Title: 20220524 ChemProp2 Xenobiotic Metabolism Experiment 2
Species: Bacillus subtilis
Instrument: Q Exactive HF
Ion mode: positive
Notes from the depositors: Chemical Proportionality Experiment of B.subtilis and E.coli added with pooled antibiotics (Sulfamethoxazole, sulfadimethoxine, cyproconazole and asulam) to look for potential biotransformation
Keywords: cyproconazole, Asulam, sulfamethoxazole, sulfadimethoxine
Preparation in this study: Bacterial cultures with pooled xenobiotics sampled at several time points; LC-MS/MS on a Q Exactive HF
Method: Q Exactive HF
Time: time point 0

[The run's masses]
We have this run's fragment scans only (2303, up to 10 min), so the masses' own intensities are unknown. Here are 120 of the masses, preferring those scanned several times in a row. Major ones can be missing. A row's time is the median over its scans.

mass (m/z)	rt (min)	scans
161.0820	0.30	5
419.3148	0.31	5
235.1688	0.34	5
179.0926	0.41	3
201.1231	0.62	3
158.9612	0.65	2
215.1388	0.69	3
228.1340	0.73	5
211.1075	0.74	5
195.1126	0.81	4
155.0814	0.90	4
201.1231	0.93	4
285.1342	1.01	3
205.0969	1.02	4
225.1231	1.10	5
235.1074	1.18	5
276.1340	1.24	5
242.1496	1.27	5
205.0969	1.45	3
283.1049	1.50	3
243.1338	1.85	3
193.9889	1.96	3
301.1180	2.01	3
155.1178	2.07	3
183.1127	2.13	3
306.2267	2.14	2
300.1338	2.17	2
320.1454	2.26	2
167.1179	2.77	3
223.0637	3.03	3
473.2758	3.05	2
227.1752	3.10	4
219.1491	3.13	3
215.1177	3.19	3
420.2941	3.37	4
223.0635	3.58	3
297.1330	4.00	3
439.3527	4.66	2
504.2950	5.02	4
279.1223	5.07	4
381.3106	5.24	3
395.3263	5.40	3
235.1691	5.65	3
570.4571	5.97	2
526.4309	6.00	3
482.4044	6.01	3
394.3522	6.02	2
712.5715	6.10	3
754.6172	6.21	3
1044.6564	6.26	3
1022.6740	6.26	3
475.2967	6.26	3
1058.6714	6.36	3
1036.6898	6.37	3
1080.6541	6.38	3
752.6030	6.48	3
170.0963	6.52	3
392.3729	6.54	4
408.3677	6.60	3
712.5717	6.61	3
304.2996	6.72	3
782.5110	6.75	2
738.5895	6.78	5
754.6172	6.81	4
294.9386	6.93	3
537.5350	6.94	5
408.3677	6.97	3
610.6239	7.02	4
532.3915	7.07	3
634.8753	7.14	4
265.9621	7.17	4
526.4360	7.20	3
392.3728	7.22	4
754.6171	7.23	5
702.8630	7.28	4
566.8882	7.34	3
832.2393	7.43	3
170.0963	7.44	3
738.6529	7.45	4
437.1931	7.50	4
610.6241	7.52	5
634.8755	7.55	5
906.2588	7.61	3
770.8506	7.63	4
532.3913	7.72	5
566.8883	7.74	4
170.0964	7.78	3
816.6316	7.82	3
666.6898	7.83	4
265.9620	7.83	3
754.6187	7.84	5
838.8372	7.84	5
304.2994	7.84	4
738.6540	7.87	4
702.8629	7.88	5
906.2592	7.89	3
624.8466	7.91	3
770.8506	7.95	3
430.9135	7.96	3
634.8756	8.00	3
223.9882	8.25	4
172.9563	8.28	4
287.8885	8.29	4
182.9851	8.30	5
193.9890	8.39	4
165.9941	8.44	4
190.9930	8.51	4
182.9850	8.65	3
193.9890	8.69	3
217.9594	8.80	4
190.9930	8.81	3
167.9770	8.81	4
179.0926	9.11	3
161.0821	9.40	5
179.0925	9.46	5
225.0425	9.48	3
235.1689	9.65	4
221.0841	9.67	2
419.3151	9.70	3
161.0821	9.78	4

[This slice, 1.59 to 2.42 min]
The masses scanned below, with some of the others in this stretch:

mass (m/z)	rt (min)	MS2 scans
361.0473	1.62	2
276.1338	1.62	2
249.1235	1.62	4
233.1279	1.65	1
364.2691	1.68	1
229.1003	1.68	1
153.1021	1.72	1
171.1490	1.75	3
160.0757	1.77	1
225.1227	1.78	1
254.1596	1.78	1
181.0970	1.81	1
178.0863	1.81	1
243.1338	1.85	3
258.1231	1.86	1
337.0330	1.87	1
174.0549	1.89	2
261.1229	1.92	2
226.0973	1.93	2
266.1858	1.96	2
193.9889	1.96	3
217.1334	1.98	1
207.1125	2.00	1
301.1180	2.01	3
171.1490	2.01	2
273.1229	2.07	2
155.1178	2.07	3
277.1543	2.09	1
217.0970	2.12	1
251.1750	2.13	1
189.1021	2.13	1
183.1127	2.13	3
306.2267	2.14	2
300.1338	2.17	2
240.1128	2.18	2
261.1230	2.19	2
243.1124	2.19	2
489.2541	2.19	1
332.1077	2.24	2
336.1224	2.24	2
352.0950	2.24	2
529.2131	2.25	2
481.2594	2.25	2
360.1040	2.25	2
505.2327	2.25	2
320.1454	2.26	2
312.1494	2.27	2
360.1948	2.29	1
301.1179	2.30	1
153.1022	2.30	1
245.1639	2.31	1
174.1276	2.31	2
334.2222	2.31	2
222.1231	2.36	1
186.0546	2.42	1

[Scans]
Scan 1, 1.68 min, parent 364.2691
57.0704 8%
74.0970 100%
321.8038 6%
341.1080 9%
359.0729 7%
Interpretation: Composition C18H38NO6+; not identified further. Confidence 0.93.
Annotated peaks: 57.0704 = C4H9+ | 74.0970 = C4H12N+

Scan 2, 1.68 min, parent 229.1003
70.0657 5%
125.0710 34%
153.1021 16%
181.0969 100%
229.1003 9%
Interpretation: Composition C10H17N2O2S+; not identified further. Confidence 1.00.
Annotated peaks: 70.0657 = C4H8N+ | 125.0710 = C6H9N2O+ | 153.1021 = C8H13N2O+ (C2H4OS lost) | 181.0969 = C9H13N2O2+ (CH4S lost) | 229.1003 = C10H17N2O2S+ (precursor)

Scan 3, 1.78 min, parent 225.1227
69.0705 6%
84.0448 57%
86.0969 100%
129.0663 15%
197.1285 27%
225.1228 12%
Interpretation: Composition C11H17N2O3+; not identified further. Confidence 1.00. Class: Carboxylic acids and derivatives.
Annotated peaks: 69.0705 = C5H9+ | 84.0448 = C4H6NO+ | 86.0969 = C5H12N+ | 129.0663 = C5H9N2O2+ (C6H8O lost) | 197.1285 = C10H17N2O2+ (CO lost) | 225.1228 = C11H17N2O3+ (precursor)
Chance of each structure: Pyroglutamylleucine, CC(C)CC(NC(=O)C1CCC(=O)N1)C(=O)O as [M+H-H2O]+: 14% | CC(C)CC1NC(=O)C(CCC(=O)O)NC1=O as [M+H-H2O]+: 13% | CC(C)CC1NC(=O)C2CC(=O)CN2C1=O as [M+H]+ (in silico): 3% | something else: 70%

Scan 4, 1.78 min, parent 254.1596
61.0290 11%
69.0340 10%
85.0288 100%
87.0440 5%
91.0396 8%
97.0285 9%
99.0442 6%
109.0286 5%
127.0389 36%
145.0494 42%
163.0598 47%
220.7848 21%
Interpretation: Likely formula C10H20O6 ([M+NH4]+, ion C10H24NO6+). Confidence 0.98.
Annotated peaks: 61.0290 = C2H5O2+ | 69.0340 = C4H5O+ | 85.0288 = C4H5O2+ | 87.0440 = C4H7O2+ | 91.0396 = C3H7O3+ | 97.0285 = C5H5O2+ | 99.0442 = C5H7O2+ | 109.0286 = C6H5O2+ | 127.0389 = C6H7O3+
Chance of each structure for C10H20O6 [M+NH4]+: Butyl-a-glucopyranoside, CCCCOC1OC(CO)C(O)C(O)C1O: 29% | 2-butan-2-yloxy-6-(hydroxymethyl)oxane-3,4,5-triol, CCC(C)OC1OC(CO)C(O)C(O)C1O: 9% | 2-(hydroxymethyl)-6-(2-methylpropoxy)oxane-3,4,5-triol, CC(C)COC1OC(CO)C(O)C(O)C1O: 7% | n-butyl-beta-d-fructopyranoside, CCCCOC1(CO)OCC(O)C(O)C1O: 3% | something else: 52%

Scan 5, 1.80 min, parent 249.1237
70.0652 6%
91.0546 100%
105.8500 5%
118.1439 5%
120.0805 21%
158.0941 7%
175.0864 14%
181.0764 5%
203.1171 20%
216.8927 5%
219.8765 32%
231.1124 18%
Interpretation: Likely formula C13H16N2O3 ([M+H]+, ion C13H17N2O3+). Confidence 0.91.
Annotated peaks: 70.0652 = C4H8N+ | 91.0546 = C7H7+ | 120.0805 = C8H10N+ | 175.0864 = C10H11N2O+ (C3H6O2 lost) | 181.0764 = C12H9N2+ | 203.1171 = C12H15N2O+ (CH2O2 lost) | 231.1124 = C13H15N2O2+ (H2O lost)
Chance of each structure for C13H16N2O3 [M+H]+: 3-benzyl-6-(2-hydroxyethyl)piperazine-2,5-dione, O=C1NC(Cc2ccccc2)C(=O)NC1CCO: 23% | 5-benzyl-3-(2-hydroxypropyl)imidazolidine-2,4-dione, CC(O)CN1C(=O)NC(Cc2ccccc2)C1=O: 9% | something else: 68%

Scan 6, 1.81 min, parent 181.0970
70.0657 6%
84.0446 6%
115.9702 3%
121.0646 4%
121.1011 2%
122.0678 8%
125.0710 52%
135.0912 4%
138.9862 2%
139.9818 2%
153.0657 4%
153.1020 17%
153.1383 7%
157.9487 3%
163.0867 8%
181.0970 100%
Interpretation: Composition C9H13N2O2+; not identified further. Confidence 0.99.
Annotated peaks: 70.0657 = C4H8N+ | 84.0446 = C4H6NO+ (C5H7NO lost) | 121.0646 = C8H9O+ (CH4N2O lost) | 125.0710 = C6H9N2O+ (C3H4O lost) | 135.0912 = C8H11N2+ (CH2O2 lost) | 153.0657 = C7H9N2O2+ (C2H4 lost) | 153.1020 = C8H13N2O+ (CO lost) | 163.0867 = C9H11N2O+ (H2O lost) | 181.0970 = C9H13N2O2+ (precursor)

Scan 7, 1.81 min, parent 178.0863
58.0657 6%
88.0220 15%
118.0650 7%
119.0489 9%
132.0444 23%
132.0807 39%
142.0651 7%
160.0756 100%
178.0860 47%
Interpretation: Likely formula C10H11NO2 ([M+H]+, ion C10H12NO2+). Confidence 0.89.
Annotated peaks: 58.0657 = C3H8N+ | 118.0650 = C8H8N+ (C2H4O2 lost) | 119.0489 = C8H7O+ (C2H5NO lost) | 132.0444 = C8H6NO+ (C2H6O lost) | 132.0807 = C9H10N+ (CH2O2 lost) | 142.0651 = C10H8N+ (2 H2O lost) | 160.0756 = C10H10NO+ (H2O lost) | 178.0860 = C10H12NO2+ (precursor)
Chance of each structure for C10H11NO2 [M+H]+: 3-(2-hydroxyethyl)-1,3-dihydroindol-2-one, O=C1Nc2ccccc2C1CCO: 9% | 3-hydroxy-1,3,4,5-tetrahydro-1-benzazepin-2-one, O=C1Nc2ccccc2CCC1O: 8% | 3a-Hydroxyfuroindoline, OC12CCOC1Nc1ccccc12: 4% | CC1c2ccccc2NC(=O)C1O (in silico): 3% | something else: 76%

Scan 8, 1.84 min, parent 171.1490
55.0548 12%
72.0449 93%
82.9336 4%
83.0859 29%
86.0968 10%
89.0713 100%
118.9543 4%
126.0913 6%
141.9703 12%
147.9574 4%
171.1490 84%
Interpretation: Likely formula C9H18N2O ([M+H]+, ion C9H19N2O+). Confidence 0.94.
Annotated peaks: 55.0548 = C4H7+ | 72.0449 = C3H6NO+ (C6H13N lost) | 83.0859 = C6H11+ (C3H8N2O lost) | 86.0968 = C5H12N+ (C4H7NO lost) | 89.0713 = C3H9N2O+ (C6H10 lost) | 126.0913 = C7H12NO+ (C2H7N lost) | 171.1490 = C9H19N2O+ (precursor)
Chance of each structure for C9H18N2O [M+H]+: 3-Cyclohexyl-1,1-dimethylurea, CN(C)C(=O)NC1CCCCC1: 38% | something else: 62%

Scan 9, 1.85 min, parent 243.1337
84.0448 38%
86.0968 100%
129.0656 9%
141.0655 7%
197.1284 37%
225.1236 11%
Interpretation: Likely formula C11H18N2O4 ([M+H]+, ion C11H19N2O4+). Confidence 0.84.
Annotated peaks: 84.0448 = C4H6NO+ | 86.0968 = C5H12N+ | 129.0656 = C5H9N2O2+ | 141.0655 = C6H9N2O2+ | 197.1284 = C10H17N2O2+ (CH2O2 lost) | 225.1236 = C11H17N2O3+ (H2O lost)
Chance of each structure for C11H18N2O4 [M+H]+: 3-(5-butan-2-yl-3,6-dioxopiperazin-2-yl)propanoic acid, CCC(C)C1NC(=O)C(CCC(=O)O)NC1=O: 7% | PyroglutamylIsoleucine, CCC(C)C(NC(=O)C1CCC(=O)N1)C(=O)O: 6% | Pyroglutamylleucine, CC(C)CC(NC(=O)C1CCC(=O)N1)C(=O)O: 5% | something else: 82%

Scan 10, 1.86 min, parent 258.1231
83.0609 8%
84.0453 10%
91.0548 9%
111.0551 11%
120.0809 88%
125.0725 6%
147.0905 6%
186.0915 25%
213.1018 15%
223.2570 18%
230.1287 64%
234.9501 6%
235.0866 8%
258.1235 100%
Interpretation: Composition C14H16N3O2+; not identified further. Confidence 1.00. Class: Carboxylic acids and derivatives.
Annotated peaks: 83.0609 = C4H7N2+ | 84.0453 = C4H6NO+ | 91.0548 = C7H7+ | 111.0551 = C5H7N2O+ | 120.0809 = C8H10N+ | 186.0915 = C12H12NO+ (C2H4N2O lost) | 213.1018 = C13H13N2O+ (CH3NO lost) | 230.1287 = C13H16N3O+ (CO lost) | 258.1235 = C14H16N3O2+ (precursor)

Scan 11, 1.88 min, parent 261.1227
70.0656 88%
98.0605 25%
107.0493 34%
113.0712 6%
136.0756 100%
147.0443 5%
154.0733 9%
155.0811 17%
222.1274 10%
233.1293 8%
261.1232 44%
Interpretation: C14H16N2O3, seen as [M+H]+. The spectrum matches cyclo(tyrosyl-prolyl), O=C1C(Cc2ccc(O)cc2)N=C(O)C2CCCN12 (MSI level 2). Belongs to Organic acids and derivatives / Carboxylic acids and derivatives.
Annotated peaks: 70.0656 = C4H8N+ pyrrolinium (proline/pyrrolidine immonium) | 98.0605 = C5H8NO+ | 107.0493 = C7H7O+ hydroxybenzyl | 113.0712 = C5H9N2O+ | 136.0756 = C8H10NO+ tyrosine immonium | 147.0443 = C9H7O2+ | 155.0811 = C7H11N2O2+ from *C1N=C(O)C2CCCN2C1=O | 233.1293 = C13H17N2O2+ (CO lost) | 261.1232 = C14H17N2O3+ (precursor)

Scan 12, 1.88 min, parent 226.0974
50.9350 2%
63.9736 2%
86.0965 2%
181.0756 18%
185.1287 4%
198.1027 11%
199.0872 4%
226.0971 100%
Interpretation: Tentative composition C13H12N3O+. Confidence 0.78.
Annotated peaks: 181.0756 = C12H9N2+ (CH3NO lost) | 198.1027 = C12H12N3+ (CO lost) | 199.0872 = C12H11N2O+ (HCN lost) | 226.0971 = C13H12N3O+ (precursor)

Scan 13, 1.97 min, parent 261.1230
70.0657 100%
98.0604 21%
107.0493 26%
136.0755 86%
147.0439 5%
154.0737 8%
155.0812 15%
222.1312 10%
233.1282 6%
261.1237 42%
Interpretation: Putatively cyclo(tyrosyl-prolyl) (C14H16N2O3, [M+H]+): O=C1C(Cc2ccc(O)cc2)N=C(O)C2CCCN12.
Annotated peaks: 70.0657 = C4H8N+ pyrrolinium (proline/pyrrolidine immonium) | 98.0604 = C5H8NO+ | 107.0493 = C7H7O+ hydroxybenzyl | 136.0755 = C8H10NO+ tyrosine immonium | 147.0439 = C9H7O2+ | 155.0812 = C7H11N2O2+ from *C1N=C(O)C2CCCN2C1=O | 233.1282 = C13H17N2O2+ (CO lost) | 261.1237 = C14H17N2O3+ (precursor)

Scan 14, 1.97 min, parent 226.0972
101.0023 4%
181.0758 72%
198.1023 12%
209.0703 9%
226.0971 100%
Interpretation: Likely formula C13H11N3O ([M+H]+, ion C13H12N3O+). Confidence 0.90.
Annotated peaks: 181.0758 = C12H9N2+ (CH3NO lost) | 198.1023 = C12H12N3+ (CO lost) | 209.0703 = C13H9N2O+ (NH3 lost) | 226.0971 = C13H12N3O+ (precursor)

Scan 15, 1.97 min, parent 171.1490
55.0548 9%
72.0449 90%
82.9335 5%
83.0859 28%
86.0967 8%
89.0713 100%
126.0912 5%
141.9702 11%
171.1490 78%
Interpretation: Likely formula C9H18N2O ([M+H]+, ion C9H19N2O+). Confidence 0.94.
Annotated peaks: 55.0548 = C4H7+ | 72.0449 = C3H6NO+ (C6H13N lost) | 83.0859 = C6H11+ (C3H8N2O lost) | 86.0967 = C5H12N+ (C4H7NO lost) | 89.0713 = C3H9N2O+ (C6H10 lost) | 126.0912 = C7H12NO+ (C2H7N lost) | 171.1490 = C9H19N2O+ (precursor)
Chance of each structure for C9H18N2O [M+H]+: 3-Cyclohexyl-1,1-dimethylurea, CN(C)C(=O)NC1CCCCC1: 38% | something else: 62%

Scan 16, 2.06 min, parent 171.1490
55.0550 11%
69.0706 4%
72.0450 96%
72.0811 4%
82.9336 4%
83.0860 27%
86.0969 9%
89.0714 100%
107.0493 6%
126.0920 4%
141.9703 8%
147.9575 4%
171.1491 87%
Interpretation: Likely formula C9H18N2O ([M+H]+, ion C9H19N2O+). Confidence 0.94.
Annotated peaks: 55.0550 = C4H7+ | 69.0706 = C5H9+ | 72.0450 = C3H6NO+ (C6H13N lost) | 72.0811 = C4H10N+ (C5H9NO lost) | 83.0860 = C6H11+ (C3H8N2O lost) | 86.0969 = C5H12N+ (C4H7NO lost) | 89.0714 = C3H9N2O+ (C6H10 lost) | 126.0920 = C7H12NO+ (C2H7N lost) | 171.1491 = C9H19N2O+ (precursor)
Chance of each structure for C9H18N2O [M+H]+: 3-Cyclohexyl-1,1-dimethylurea, CN(C)C(=O)NC1CCCCC1: 37% | something else: 63%

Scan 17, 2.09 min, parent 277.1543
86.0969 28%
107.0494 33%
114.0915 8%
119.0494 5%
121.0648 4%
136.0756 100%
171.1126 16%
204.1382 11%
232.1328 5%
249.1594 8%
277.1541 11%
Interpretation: Putatively Cyclo(Tyr-Leu) (C15H20N2O3, [M+H]+): CC(C)CC1NC(=O)C(Cc2ccc(O)cc2)NC1=O Regioisomers cannot be ruled out by MS2. Compound class: Organic acids and derivatives / Carboxylic acids and derivatives.
Annotated peaks: 86.0969 = C5H12N+ | 107.0494 = C7H7O+ | 114.0915 = C6H12NO+ | 119.0494 = C8H7O+ | 121.0648 = C8H9O+ | 136.0756 = C8H10NO+ | 171.1126 = C8H15N2O2+ | 204.1382 = C13H18NO+ (C2H3NO2 lost) | 232.1328 = C14H18NO2+ (CH3NO lost) | 249.1594 = C14H21N2O2+ (CO lost) | 277.1541 = C15H21N2O3+ (precursor)

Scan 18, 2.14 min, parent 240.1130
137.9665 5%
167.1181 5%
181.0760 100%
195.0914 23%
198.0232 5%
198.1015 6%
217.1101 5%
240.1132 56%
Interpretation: Composition C14H14N3O+; not identified further. Confidence 0.99.
Annotated peaks: 181.0760 = C12H9N2+ (C2H5NO lost) | 195.0914 = C13H11N2+ (CH3NO lost) | 240.1132 = C14H14N3O+ (precursor)
Chance of each structure for C14H13N3O [M+H]+: NC(=O)CCc1nccc2c1[nH]c1ccccc12 (in silico): 12% | something else: 88%

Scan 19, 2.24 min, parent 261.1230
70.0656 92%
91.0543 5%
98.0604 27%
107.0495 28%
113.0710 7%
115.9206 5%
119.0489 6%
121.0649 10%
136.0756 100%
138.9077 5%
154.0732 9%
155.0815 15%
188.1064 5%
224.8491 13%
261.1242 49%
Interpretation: Putatively cyclo(tyrosyl-prolyl) (C14H16N2O3, [M+H]+): O=C1C(Cc2ccc(O)cc2)N=C(O)C2CCCN12.
Annotated peaks: 70.0656 = C4H8N+ pyrrolinium (proline/pyrrolidine immonium) | 98.0604 = C5H8NO+ | 107.0495 = C7H7O+ hydroxybenzyl | 113.0710 = C5H9N2O+ | 119.0489 = C8H7O+ | 136.0756 = C8H10NO+ tyrosine immonium | 155.0815 = C7H11N2O2+ from *C1N=C(O)C2CCCN2C1=O | 188.1064 = C12H14NO+ (C2H3NO2 lost) | 261.1242 = C14H17N2O3+ (precursor)

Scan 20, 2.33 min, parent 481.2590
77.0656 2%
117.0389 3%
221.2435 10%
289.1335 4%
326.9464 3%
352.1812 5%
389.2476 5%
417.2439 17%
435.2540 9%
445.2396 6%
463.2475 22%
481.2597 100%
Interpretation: Losses from the precursor: 2 H2O to 445.2396, CH2O2 to 435.2540, CH2O2 + H2O to 417.2439.

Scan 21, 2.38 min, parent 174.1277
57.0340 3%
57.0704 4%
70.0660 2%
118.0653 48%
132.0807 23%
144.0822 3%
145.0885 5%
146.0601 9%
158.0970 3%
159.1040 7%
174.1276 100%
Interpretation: [M+H]+ of C12H15N, probably 2,2,4-Trimethyl-1,2-dihydroquinoline, CC1=CC(C)(C)Nc2ccccc21. Confidence 0.76.
Annotated peaks: 57.0704 = C4H9+ | 70.0660 = C4H8N+ | 118.0653 = C8H8N+ (C4H8 lost) | 132.0807 = C9H10N+ (C3H6 lost) | 145.0885 = C10H11N+• | 158.0970 = C11H12N+ (CH4 lost) | 159.1040 = C11H13N+• | 174.1276 = C12H16N+ (precursor)
Chance of each structure for C12H15N [M+H]+: 2,2,4-Trimethyl-1,2-dihydroquinoline, CC1=CC(C)(C)Nc2ccccc21: 76% | something else: 24%

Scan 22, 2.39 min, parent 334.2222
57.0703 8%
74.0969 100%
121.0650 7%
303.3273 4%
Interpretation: Composition C16H32NO6+; not identified further. Confidence 0.94.
Annotated peaks: 57.0703 = C4H9+ | 74.0969 = C4H12N+ | 121.0650 = C8H9O+

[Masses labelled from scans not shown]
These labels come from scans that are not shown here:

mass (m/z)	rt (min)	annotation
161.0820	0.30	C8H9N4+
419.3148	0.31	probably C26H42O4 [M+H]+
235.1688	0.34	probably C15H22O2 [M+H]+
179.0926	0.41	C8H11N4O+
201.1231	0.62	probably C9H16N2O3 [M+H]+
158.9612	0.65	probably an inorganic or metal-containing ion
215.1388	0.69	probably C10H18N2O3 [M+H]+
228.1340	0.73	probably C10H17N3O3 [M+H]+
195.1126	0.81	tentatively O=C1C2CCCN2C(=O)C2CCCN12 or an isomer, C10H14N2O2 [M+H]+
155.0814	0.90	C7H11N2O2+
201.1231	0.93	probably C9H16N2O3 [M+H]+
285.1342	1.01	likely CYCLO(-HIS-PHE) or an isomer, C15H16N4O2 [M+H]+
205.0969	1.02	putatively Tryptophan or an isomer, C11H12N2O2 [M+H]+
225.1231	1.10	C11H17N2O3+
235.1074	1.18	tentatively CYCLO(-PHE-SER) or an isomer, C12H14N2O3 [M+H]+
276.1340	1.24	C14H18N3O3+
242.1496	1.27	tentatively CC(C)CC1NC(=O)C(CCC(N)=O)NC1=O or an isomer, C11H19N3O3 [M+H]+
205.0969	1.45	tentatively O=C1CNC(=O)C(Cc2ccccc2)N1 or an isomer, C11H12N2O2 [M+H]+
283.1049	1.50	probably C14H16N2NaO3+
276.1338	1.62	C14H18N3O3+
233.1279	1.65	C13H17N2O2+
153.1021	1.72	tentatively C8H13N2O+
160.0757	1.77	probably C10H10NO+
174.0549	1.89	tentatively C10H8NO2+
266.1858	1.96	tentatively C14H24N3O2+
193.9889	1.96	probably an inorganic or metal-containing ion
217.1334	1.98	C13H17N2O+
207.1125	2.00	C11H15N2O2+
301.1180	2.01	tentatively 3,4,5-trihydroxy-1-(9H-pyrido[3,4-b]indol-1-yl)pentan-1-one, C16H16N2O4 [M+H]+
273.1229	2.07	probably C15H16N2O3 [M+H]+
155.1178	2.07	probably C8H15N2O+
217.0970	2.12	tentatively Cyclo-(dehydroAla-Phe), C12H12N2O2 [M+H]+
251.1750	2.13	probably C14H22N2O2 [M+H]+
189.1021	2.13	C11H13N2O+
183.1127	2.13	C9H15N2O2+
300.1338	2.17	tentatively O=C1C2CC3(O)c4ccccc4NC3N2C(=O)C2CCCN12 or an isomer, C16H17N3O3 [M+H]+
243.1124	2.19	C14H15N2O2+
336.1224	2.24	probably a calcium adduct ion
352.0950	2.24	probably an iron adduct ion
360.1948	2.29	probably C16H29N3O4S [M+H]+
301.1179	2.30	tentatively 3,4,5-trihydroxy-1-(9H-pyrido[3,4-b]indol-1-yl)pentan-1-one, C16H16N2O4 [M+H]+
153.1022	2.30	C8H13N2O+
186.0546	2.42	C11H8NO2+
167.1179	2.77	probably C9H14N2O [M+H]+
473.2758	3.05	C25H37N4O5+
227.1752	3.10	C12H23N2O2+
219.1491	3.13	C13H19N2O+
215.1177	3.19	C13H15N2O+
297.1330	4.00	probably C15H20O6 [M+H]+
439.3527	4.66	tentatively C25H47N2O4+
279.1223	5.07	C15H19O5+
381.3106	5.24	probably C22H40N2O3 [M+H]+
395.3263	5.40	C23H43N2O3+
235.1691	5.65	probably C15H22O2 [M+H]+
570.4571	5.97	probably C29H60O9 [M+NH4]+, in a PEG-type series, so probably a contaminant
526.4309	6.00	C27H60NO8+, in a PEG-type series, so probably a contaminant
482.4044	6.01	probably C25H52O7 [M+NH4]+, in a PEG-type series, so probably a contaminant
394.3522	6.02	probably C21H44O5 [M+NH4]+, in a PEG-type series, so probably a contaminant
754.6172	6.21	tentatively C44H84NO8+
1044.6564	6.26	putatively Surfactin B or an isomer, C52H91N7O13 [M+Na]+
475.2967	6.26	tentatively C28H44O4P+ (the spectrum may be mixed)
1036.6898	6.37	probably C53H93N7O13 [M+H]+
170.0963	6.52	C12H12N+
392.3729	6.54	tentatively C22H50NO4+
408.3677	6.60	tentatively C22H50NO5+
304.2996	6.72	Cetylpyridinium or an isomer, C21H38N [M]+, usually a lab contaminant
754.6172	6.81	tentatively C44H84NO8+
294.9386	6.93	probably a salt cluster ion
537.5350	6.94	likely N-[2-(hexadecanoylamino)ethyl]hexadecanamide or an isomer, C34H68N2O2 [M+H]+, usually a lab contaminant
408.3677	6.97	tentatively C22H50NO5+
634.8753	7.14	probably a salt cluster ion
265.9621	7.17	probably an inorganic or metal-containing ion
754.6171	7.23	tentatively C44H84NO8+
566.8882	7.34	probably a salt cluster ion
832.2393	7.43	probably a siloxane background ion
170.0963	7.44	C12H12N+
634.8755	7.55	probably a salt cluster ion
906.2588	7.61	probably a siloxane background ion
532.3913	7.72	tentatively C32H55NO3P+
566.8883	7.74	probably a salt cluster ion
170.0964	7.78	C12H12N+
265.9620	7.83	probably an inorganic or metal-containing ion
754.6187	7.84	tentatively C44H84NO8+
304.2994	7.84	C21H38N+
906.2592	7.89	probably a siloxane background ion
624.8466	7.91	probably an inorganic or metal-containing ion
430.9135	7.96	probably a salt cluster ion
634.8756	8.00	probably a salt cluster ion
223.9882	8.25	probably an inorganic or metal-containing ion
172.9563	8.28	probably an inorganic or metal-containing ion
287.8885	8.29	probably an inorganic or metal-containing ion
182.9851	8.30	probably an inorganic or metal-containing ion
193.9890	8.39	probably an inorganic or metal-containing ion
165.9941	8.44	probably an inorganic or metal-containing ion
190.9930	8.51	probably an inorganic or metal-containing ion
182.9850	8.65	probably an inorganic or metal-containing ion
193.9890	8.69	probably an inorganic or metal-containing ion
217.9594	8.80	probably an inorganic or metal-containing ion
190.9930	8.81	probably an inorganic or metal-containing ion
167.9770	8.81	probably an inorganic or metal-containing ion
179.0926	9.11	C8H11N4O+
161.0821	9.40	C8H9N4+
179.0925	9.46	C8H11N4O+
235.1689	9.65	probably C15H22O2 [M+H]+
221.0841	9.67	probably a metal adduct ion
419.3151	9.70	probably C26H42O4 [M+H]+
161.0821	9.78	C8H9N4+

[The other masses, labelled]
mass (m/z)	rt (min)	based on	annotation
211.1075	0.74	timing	probably [M+H-NH3]+ of the molecule that gives 228.1340 (C10H17N3O3)
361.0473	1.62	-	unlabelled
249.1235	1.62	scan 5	probably C13H16N2O3 [M+H]+
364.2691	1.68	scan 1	C18H38NO6+
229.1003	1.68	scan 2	C10H17N2O2S+
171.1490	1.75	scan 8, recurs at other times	probably C9H18N2O [M+H]+ (perhaps background, or a peak's tail)
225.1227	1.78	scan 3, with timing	probably [M+H-H2O]+ of the molecule that gives 243.1338 (C11H18N2O4)
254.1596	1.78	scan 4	probably C10H20O6 [M+NH4]+
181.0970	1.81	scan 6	C9H13N2O2+
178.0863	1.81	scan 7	probably C10H11NO2 [M+H]+
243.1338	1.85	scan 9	probably C11H18N2O4 [M+H]+
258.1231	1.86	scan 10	C14H16N3O2+
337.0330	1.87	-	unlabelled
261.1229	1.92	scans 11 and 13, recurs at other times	putatively cyclo(tyrosyl-prolyl), C14H16N2O3 [M+H]+ (perhaps background, or a peak's tail)
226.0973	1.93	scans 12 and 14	probably C13H11N3O [M+H]+
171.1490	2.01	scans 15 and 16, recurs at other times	probably C9H18N2O [M+H]+ (perhaps background, or a peak's tail)
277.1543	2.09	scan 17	putatively Cyclo(Tyr-Leu) or an isomer, C15H20N2O3 [M+H]+
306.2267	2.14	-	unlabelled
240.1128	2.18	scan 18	C14H14N3O+
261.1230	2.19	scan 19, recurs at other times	putatively cyclo(tyrosyl-prolyl), C14H16N2O3 [M+H]+ (perhaps background, or a peak's tail)
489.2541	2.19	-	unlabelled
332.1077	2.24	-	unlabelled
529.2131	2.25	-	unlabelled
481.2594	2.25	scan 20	unlabelled
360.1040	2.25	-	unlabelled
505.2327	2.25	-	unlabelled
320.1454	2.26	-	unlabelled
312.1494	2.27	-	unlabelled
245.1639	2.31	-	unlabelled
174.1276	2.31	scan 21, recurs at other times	likely 2,2,4-Trimethyl-1,2-dihydroquinoline, C12H15N [M+H]+, usually a lab contaminant (perhaps background, or a peak's tail)
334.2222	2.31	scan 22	C16H32NO6+
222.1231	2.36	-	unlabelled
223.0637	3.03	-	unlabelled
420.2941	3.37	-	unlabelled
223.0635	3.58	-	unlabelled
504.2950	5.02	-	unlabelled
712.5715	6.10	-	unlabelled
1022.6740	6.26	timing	probably [M+H]+ of the molecule that gives 1044.6564 (putatively Surfactin B or an isomer)
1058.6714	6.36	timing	probably [M+Na]+ of the molecule that gives 1036.6898 (C53H93N7O13)
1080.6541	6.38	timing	probably [M+2Na-H]+ of the molecule that gives 1036.6898 (C53H93N7O13)
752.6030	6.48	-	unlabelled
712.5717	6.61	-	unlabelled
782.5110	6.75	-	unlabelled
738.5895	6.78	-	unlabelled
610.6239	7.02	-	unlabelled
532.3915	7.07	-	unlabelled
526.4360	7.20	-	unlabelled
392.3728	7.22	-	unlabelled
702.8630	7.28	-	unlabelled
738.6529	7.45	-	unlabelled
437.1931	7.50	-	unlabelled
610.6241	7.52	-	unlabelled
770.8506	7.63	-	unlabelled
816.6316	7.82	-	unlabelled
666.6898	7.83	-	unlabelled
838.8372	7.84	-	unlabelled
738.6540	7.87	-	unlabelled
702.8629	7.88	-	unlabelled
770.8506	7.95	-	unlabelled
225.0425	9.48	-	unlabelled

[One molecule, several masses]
- At 0.73 min, 2 masses probably come from one molecule, C10H17N3O3: 228.1340 [M+H]+ and 211.1075 [M+H-NH3]+.
- At 1.85 min, 2 masses probably come from one molecule, C11H18N2O4: 243.1338 [M+H]+ and 225.1227 [M+H-H2O]+.
- At 6.26 min, 2 masses probably come from one molecule, putatively Surfactin B or an isomer (C52H91N7O13): 1044.6564 [M+Na]+ and 1022.6740 [M+H]+.
- At 6.37 min, 3 masses probably come from one molecule, C53H93N7O13: 1036.6898 [M+H]+, 1058.6714 [M+Na]+ and 1080.6541 [M+2Na-H]+.